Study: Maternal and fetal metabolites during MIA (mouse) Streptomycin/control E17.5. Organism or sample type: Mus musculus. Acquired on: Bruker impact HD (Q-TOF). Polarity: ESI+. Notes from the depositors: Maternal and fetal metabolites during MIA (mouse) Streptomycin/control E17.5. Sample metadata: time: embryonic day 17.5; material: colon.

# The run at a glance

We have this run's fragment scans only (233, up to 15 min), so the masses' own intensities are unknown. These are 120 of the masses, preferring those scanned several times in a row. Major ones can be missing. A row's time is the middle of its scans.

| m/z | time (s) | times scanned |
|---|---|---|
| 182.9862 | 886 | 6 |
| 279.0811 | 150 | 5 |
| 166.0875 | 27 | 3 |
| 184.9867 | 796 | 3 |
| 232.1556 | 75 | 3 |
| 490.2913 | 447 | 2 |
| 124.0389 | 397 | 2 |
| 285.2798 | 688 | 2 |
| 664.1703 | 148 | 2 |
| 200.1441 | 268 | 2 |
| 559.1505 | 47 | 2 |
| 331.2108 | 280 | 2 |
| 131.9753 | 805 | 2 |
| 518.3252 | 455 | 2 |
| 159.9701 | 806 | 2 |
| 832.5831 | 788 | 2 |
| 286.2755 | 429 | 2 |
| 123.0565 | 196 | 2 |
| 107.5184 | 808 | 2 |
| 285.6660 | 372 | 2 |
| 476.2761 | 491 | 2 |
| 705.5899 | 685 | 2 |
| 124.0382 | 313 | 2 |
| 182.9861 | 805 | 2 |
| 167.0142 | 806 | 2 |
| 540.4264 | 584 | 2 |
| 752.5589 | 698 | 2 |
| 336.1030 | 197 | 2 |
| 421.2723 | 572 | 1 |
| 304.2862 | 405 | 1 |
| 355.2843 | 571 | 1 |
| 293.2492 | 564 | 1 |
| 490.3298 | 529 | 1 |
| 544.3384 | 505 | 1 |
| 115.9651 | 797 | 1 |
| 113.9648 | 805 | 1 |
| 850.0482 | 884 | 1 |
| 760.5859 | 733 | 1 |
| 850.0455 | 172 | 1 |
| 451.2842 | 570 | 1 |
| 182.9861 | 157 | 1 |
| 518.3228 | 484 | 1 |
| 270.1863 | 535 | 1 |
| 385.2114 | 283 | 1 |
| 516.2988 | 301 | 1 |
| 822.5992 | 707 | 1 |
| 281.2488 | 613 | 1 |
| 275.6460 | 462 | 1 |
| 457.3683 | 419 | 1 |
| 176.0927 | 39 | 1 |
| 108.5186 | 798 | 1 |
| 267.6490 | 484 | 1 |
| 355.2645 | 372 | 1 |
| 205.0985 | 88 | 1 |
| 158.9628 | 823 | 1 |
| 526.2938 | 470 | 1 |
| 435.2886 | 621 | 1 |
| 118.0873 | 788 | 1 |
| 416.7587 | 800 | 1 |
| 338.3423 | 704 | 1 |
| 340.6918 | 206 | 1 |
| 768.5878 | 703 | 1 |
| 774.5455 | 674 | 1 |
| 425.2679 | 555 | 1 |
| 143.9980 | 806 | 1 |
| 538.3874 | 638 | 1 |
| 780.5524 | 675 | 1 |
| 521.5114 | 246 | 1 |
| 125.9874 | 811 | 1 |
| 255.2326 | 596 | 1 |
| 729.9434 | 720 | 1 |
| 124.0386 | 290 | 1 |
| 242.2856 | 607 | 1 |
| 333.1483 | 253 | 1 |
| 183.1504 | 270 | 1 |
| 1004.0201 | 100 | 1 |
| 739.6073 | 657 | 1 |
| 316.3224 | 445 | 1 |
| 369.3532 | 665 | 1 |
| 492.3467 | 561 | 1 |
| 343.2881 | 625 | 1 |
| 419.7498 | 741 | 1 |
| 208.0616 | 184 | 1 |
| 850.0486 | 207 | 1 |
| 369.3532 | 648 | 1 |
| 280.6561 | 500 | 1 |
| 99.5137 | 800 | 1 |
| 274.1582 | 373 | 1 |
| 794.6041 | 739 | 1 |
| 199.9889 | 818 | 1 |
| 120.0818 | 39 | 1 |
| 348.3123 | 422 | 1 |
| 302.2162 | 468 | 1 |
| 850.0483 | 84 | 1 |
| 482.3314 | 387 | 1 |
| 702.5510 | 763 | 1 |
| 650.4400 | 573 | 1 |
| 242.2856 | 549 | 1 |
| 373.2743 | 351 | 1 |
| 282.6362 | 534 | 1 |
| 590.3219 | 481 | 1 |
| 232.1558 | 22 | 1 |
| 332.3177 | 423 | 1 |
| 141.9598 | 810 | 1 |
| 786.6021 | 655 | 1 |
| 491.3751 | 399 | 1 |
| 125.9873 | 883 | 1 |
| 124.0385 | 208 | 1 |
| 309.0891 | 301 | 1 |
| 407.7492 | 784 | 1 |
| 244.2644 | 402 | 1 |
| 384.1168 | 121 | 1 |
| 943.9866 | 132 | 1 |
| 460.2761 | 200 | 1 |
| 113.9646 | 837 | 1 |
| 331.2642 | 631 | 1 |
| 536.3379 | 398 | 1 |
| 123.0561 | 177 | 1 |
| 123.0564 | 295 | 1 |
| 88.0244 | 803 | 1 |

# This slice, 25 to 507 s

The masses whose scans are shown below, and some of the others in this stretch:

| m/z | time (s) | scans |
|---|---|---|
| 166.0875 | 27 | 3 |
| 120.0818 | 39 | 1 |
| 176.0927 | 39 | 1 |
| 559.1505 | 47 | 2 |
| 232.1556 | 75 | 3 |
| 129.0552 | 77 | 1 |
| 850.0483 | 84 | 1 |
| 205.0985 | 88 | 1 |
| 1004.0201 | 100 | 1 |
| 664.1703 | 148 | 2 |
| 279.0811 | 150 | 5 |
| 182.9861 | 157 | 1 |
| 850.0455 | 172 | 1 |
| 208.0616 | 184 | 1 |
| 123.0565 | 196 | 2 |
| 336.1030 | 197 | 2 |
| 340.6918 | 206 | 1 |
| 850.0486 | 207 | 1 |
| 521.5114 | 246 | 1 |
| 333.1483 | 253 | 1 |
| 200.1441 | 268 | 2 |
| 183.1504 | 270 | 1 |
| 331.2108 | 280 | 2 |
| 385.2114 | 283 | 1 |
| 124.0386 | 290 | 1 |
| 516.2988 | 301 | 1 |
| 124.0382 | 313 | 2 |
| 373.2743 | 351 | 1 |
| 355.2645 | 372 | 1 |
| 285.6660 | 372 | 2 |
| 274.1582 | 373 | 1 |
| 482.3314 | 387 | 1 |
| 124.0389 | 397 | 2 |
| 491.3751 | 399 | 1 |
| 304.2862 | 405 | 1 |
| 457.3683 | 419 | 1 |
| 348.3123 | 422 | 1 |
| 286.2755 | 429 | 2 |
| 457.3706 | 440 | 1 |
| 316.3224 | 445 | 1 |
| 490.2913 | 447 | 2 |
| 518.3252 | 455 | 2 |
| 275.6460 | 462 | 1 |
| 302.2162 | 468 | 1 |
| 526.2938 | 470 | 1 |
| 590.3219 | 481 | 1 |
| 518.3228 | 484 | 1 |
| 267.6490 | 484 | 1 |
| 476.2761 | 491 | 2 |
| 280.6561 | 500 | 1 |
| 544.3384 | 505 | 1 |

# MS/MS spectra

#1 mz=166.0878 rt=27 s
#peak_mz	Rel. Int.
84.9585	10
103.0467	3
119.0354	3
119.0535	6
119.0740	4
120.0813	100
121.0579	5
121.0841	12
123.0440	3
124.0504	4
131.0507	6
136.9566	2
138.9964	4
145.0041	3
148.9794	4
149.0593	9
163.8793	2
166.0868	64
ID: Ion C9H12NO2+, likely [M+H]+ of C9H11NO2; structure open. This scan alone may not settle the call.
Peak formulas, by exact mass:
- 120.0813 = C8H10N+ (loss of CH2O2)
- 131.0507 = C9H7O+ (loss of H2O + NH3)
- 149.0593 = C9H9O2+ (loss of NH3)
- 166.0868 = precursor
Possible structures (probability):
- Cinnamic acid, O=C(O)C=Cc1ccccc1 as [M+NH4]+: 7%
- Phenylalanine, NC(Cc1ccccc1)C(=O)O as [M+H]+: 6%
- not listed: 87%

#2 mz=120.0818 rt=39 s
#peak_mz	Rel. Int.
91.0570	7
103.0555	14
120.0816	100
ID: Tentative composition C8H10N+.
Peak formulas, by exact mass:
- 103.0555 = C8H7+ (loss of NH3)
- 120.0816 = precursor

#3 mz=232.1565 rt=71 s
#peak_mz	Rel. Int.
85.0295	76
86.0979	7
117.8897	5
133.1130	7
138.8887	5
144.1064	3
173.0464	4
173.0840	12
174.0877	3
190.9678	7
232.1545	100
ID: The ion is C11H22NO4+. This scan alone may not settle the call.
Peak formulas, by exact mass:
- 85.0295 = C4H5O2+ (loss of C7H17NO2)
- 86.0979 = C5H12N+ (loss of C6H10O4)
- 232.1545 = precursor

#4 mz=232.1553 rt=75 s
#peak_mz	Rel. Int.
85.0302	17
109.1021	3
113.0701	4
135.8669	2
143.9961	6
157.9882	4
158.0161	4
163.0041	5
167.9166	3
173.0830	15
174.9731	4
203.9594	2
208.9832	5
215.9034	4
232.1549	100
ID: The ion is C11H22NO4+. This scan alone may not settle the call.

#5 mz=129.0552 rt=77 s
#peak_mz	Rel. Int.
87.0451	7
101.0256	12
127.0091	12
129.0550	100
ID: Tentative composition C6H9O3+.

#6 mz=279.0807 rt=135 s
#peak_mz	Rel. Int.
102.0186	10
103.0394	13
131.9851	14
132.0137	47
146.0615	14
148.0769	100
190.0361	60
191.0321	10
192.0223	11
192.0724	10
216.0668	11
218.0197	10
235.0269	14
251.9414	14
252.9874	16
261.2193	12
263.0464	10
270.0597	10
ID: By mass alone: 103.0394 C4H7O3+, 102.0186 C3H4NO3+.

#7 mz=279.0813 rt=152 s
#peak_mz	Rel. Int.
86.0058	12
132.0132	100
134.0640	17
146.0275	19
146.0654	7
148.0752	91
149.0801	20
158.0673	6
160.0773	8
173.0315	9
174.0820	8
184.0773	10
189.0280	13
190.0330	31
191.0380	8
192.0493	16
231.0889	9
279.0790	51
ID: The ion is C13H15N2O3S+. Class: Carboxylic acids and derivatives.
Peak formulas, by exact mass:
- 86.0058 = C3H4NS+ (loss of C10H11NO3)
- 146.0275 = C5H8NO2S+ (loss of C8H7NO)
- 148.0752 = C9H10NO+ (loss of C4H5NO2S)
- 160.0773 = C10H10NO+ (loss of C3H5NO2S)
- 184.0773 = C12H10NO+ (loss of CH5NO2S)
- 190.0330 = C10H8NOS+ (loss of C3H7NO2)
- 192.0493 = C10H10NOS+ (loss of C3H5NO2)

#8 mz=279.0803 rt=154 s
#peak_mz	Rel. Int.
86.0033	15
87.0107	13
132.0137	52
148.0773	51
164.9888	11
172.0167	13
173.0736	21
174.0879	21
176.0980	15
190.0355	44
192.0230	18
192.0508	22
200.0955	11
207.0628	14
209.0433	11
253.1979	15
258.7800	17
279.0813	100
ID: The ion is C13H15N2O3S+. This scan alone may not settle the call.

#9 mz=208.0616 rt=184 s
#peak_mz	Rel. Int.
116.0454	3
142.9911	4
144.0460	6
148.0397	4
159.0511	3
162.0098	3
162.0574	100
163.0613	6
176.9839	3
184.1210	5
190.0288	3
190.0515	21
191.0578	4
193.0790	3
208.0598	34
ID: Tentative composition C10H10NO4+. This scan alone may not settle the call.

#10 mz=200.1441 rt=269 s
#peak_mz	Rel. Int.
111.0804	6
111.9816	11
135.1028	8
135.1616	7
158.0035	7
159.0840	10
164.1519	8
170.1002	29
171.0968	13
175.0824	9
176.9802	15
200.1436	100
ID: Tentative composition C14H18N+. This scan alone may not settle the call.

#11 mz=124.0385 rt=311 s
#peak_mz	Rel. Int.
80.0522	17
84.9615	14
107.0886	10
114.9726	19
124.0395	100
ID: Tentative composition C6H6NO2+. This scan alone may not settle the call.

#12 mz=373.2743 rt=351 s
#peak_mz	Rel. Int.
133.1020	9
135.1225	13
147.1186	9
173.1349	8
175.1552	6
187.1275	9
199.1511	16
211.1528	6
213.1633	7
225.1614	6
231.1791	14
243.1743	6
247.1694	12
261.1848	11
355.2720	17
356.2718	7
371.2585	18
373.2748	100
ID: Tentative composition C24H37O3+.

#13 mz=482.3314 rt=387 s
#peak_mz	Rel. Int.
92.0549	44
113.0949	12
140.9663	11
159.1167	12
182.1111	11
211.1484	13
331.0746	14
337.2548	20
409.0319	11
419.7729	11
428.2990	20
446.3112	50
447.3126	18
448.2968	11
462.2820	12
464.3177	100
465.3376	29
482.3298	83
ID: Precursor loses 2 H2O to 446.3112, 3 H2O to 428.2990.

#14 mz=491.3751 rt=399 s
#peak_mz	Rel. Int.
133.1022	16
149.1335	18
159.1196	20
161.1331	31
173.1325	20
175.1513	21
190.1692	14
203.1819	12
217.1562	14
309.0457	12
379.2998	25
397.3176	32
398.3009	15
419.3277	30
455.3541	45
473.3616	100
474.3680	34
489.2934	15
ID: The ion is C30H51O5+.
Peak formulas, by exact mass:
- 133.1022 = C10H13+
- 149.1335 = C11H17+
- 161.1331 = C12H17+
- 173.1325 = C13H17+
- 379.2998 = C27H39O+
- 455.3541 = C30H47O3+ (loss of 2 H2O)
- 473.3616 = C30H49O4+ (loss of H2O)
Possible structures for C30H50O5 [M+H]+ (probability):
- A1-Barrigenol, CC1(C)CC(O)C2(CO)C(C1)C1=CCC3C4(C)CCC(O)C(C)(C)C4CCC3(C)C1(C)C(O)C2O: 10%
- viburgenin, CC1CCC2(C)CCC3(C)C(=CCC4C5(C)CC(O)C(O)C(CO)(CO)C5CCC43C)C2C1(C)O: 8%
- not listed: 82%

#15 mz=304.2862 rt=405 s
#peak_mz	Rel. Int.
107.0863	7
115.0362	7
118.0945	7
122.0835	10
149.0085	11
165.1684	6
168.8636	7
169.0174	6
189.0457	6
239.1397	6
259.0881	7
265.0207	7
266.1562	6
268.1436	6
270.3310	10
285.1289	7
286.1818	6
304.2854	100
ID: Tentative composition C17H38NO3+. This scan alone may not settle the call.

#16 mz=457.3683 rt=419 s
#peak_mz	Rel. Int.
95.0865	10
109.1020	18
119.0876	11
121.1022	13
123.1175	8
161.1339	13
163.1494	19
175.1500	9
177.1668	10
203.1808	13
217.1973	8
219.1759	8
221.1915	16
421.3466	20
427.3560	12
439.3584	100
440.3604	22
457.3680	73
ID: Ion C30H49O3+, likely [M+H]+ of C30H48O3; structure open.
Peak formulas, by exact mass:
- 95.0865 = C7H11+
- 109.1020 = C8H13+
- 121.1022 = C9H13+
- 123.1175 = C9H15+
- 161.1339 = C12H17+
- 163.1494 = C12H19+
- 175.1500 = C13H19+
- 203.1808 = C15H23+
- 217.1973 = C16H25+
- 219.1759 = C15H23O+
- 221.1915 = C15H25O+
- 421.3466 = C30H45O+ (loss of 2 H2O)
- 427.3560 = C29H47O2+ (loss of CH2O)
- 439.3584 = C30H47O2+ (loss of H2O)
- 457.3680 = precursor

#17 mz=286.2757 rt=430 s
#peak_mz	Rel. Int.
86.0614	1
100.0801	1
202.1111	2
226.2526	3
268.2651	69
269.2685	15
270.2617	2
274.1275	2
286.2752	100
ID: Tentative composition C17H36NO2+. This scan alone may not settle the call.
Peak formulas, by exact mass:
- 226.2526 = C15H32N+ (loss of C2H4O2)
- 268.2651 = C17H34NO+ (loss of H2O)
- 286.2752 = precursor

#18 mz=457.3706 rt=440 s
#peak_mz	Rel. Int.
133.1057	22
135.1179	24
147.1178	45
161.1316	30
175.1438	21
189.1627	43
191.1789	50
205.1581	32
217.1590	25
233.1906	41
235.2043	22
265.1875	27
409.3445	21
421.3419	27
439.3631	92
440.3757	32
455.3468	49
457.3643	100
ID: Precursor loses H2O to 439.3631. By mass alone: 147.1178 C11H15+, 135.1179 C10H15+.

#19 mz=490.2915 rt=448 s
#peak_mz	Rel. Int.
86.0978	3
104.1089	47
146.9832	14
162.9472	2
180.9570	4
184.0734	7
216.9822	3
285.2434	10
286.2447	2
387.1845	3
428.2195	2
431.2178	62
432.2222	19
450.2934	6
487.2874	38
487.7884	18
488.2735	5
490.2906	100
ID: Tentatively the lipid LPC 14:0 (C22H46NO7P, [M+Na]+).

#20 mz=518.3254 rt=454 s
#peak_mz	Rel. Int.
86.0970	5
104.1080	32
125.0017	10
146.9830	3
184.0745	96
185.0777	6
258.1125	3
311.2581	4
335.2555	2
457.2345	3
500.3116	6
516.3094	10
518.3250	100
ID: Ion C26H49NO7P+, likely [M+H]+ of C26H48NO7P; structure open. Class: Glycerophospholipids.
Peak formulas, by exact mass:
- 86.0970 = C5H12N+
- 104.1080 = C5H14NO+
- 184.0745 = C5H15NO4P+
- 311.2581 = C19H35O3+
- 500.3116 = C26H47NO6P+ (loss of H2O)
- 518.3250 = precursor

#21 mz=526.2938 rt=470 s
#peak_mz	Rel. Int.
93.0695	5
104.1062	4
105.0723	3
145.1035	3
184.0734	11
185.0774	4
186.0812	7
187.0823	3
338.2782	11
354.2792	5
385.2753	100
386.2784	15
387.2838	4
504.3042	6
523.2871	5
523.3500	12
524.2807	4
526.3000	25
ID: The ion is C27H45NO7P+. Class: Glycerophospholipids.
Peak formulas, by exact mass:
- 93.0695 = C7H9+
- 104.1062 = C5H14NO+
- 184.0734 = C5H15NO4P+
- 385.2753 = C25H37O3+ (loss of C2H8NO4P)
- 526.3000 = precursor

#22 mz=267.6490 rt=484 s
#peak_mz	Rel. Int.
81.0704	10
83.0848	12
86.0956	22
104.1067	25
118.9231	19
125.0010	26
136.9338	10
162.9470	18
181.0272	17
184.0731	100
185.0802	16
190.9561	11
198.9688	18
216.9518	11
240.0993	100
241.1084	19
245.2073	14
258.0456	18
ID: No annotation.

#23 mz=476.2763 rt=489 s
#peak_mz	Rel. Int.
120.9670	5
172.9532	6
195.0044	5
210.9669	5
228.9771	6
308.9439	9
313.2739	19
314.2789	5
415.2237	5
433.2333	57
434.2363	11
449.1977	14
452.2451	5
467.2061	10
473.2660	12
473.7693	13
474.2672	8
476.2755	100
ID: Likely the lipid LPE 16:0 (C21H44NO7P, [M+Na]+).

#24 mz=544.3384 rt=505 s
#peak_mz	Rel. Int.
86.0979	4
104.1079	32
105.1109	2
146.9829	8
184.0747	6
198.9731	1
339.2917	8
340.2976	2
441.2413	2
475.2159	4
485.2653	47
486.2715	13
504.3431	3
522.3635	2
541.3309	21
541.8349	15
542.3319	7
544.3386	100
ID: Ion C26H52NNaO7P+, likely [M+Na]+ of C26H52NO7P; structure open. Class: Glycerophospholipids.
Peak formulas, by exact mass:
- 86.0979 = C5H12N+
- 104.1079 = C5H14NO+
- 146.9829 = C2H5NaO4P+
- 339.2917 = C21H39O3+
- 485.2653 = C23H43NaO7P+ (loss of C3H9N)
- 544.3386 = precursor

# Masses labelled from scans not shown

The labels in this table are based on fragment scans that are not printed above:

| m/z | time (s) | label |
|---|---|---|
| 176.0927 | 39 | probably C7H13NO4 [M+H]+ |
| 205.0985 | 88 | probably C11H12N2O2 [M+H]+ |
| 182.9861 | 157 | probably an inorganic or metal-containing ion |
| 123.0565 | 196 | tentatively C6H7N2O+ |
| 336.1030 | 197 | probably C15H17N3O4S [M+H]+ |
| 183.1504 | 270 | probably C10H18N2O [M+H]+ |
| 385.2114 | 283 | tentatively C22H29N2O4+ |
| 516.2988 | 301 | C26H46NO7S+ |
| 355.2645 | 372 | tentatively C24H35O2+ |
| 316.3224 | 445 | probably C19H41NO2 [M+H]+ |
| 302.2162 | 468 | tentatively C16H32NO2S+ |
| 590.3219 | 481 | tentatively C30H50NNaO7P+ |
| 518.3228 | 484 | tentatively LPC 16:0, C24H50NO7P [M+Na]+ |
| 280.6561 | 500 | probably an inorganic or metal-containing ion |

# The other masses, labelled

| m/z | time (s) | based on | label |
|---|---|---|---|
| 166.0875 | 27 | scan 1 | probably C9H11NO2 [M+H]+ |
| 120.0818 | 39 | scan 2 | tentatively C8H10N+ |
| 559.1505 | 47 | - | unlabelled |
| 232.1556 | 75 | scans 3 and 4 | probably C11H22NO4+ |
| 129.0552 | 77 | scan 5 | tentatively C6H9O3+ |
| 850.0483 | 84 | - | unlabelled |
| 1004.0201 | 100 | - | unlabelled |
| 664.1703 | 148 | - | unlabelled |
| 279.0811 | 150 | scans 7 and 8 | C13H15N2O3S+ |
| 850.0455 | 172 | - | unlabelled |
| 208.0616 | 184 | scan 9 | tentatively C10H10NO4+ |
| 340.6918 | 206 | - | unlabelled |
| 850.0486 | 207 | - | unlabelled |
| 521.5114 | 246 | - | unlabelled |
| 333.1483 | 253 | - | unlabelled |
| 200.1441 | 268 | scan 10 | tentatively C14H18N+ |
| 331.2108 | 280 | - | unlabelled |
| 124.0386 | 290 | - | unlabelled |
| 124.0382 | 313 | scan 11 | tentatively C6H6NO2+ |
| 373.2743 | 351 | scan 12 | tentatively C24H37O3+ |
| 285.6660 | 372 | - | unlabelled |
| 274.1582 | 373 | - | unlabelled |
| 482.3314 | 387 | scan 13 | unlabelled |
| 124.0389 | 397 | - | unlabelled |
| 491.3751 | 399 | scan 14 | C30H51O5+ |
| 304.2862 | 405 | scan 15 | tentatively C17H38NO3+ |
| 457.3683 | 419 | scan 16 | probably C30H48O3 [M+H]+ |
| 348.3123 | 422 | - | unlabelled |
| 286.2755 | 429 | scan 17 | tentatively C17H36NO2+ |
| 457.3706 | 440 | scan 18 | unlabelled |
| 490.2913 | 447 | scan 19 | tentatively LPC 14:0, C22H46NO7P [M+Na]+ |
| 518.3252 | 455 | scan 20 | probably C26H48NO7P [M+H]+ |
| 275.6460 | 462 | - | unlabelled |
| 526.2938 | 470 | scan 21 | C27H45NO7P+ |
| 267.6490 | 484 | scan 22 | unlabelled |
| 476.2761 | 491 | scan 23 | likely LPE 16:0, C21H44NO7P [M+Na]+ |
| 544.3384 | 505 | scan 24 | probably C26H52NO7P [M+Na]+ |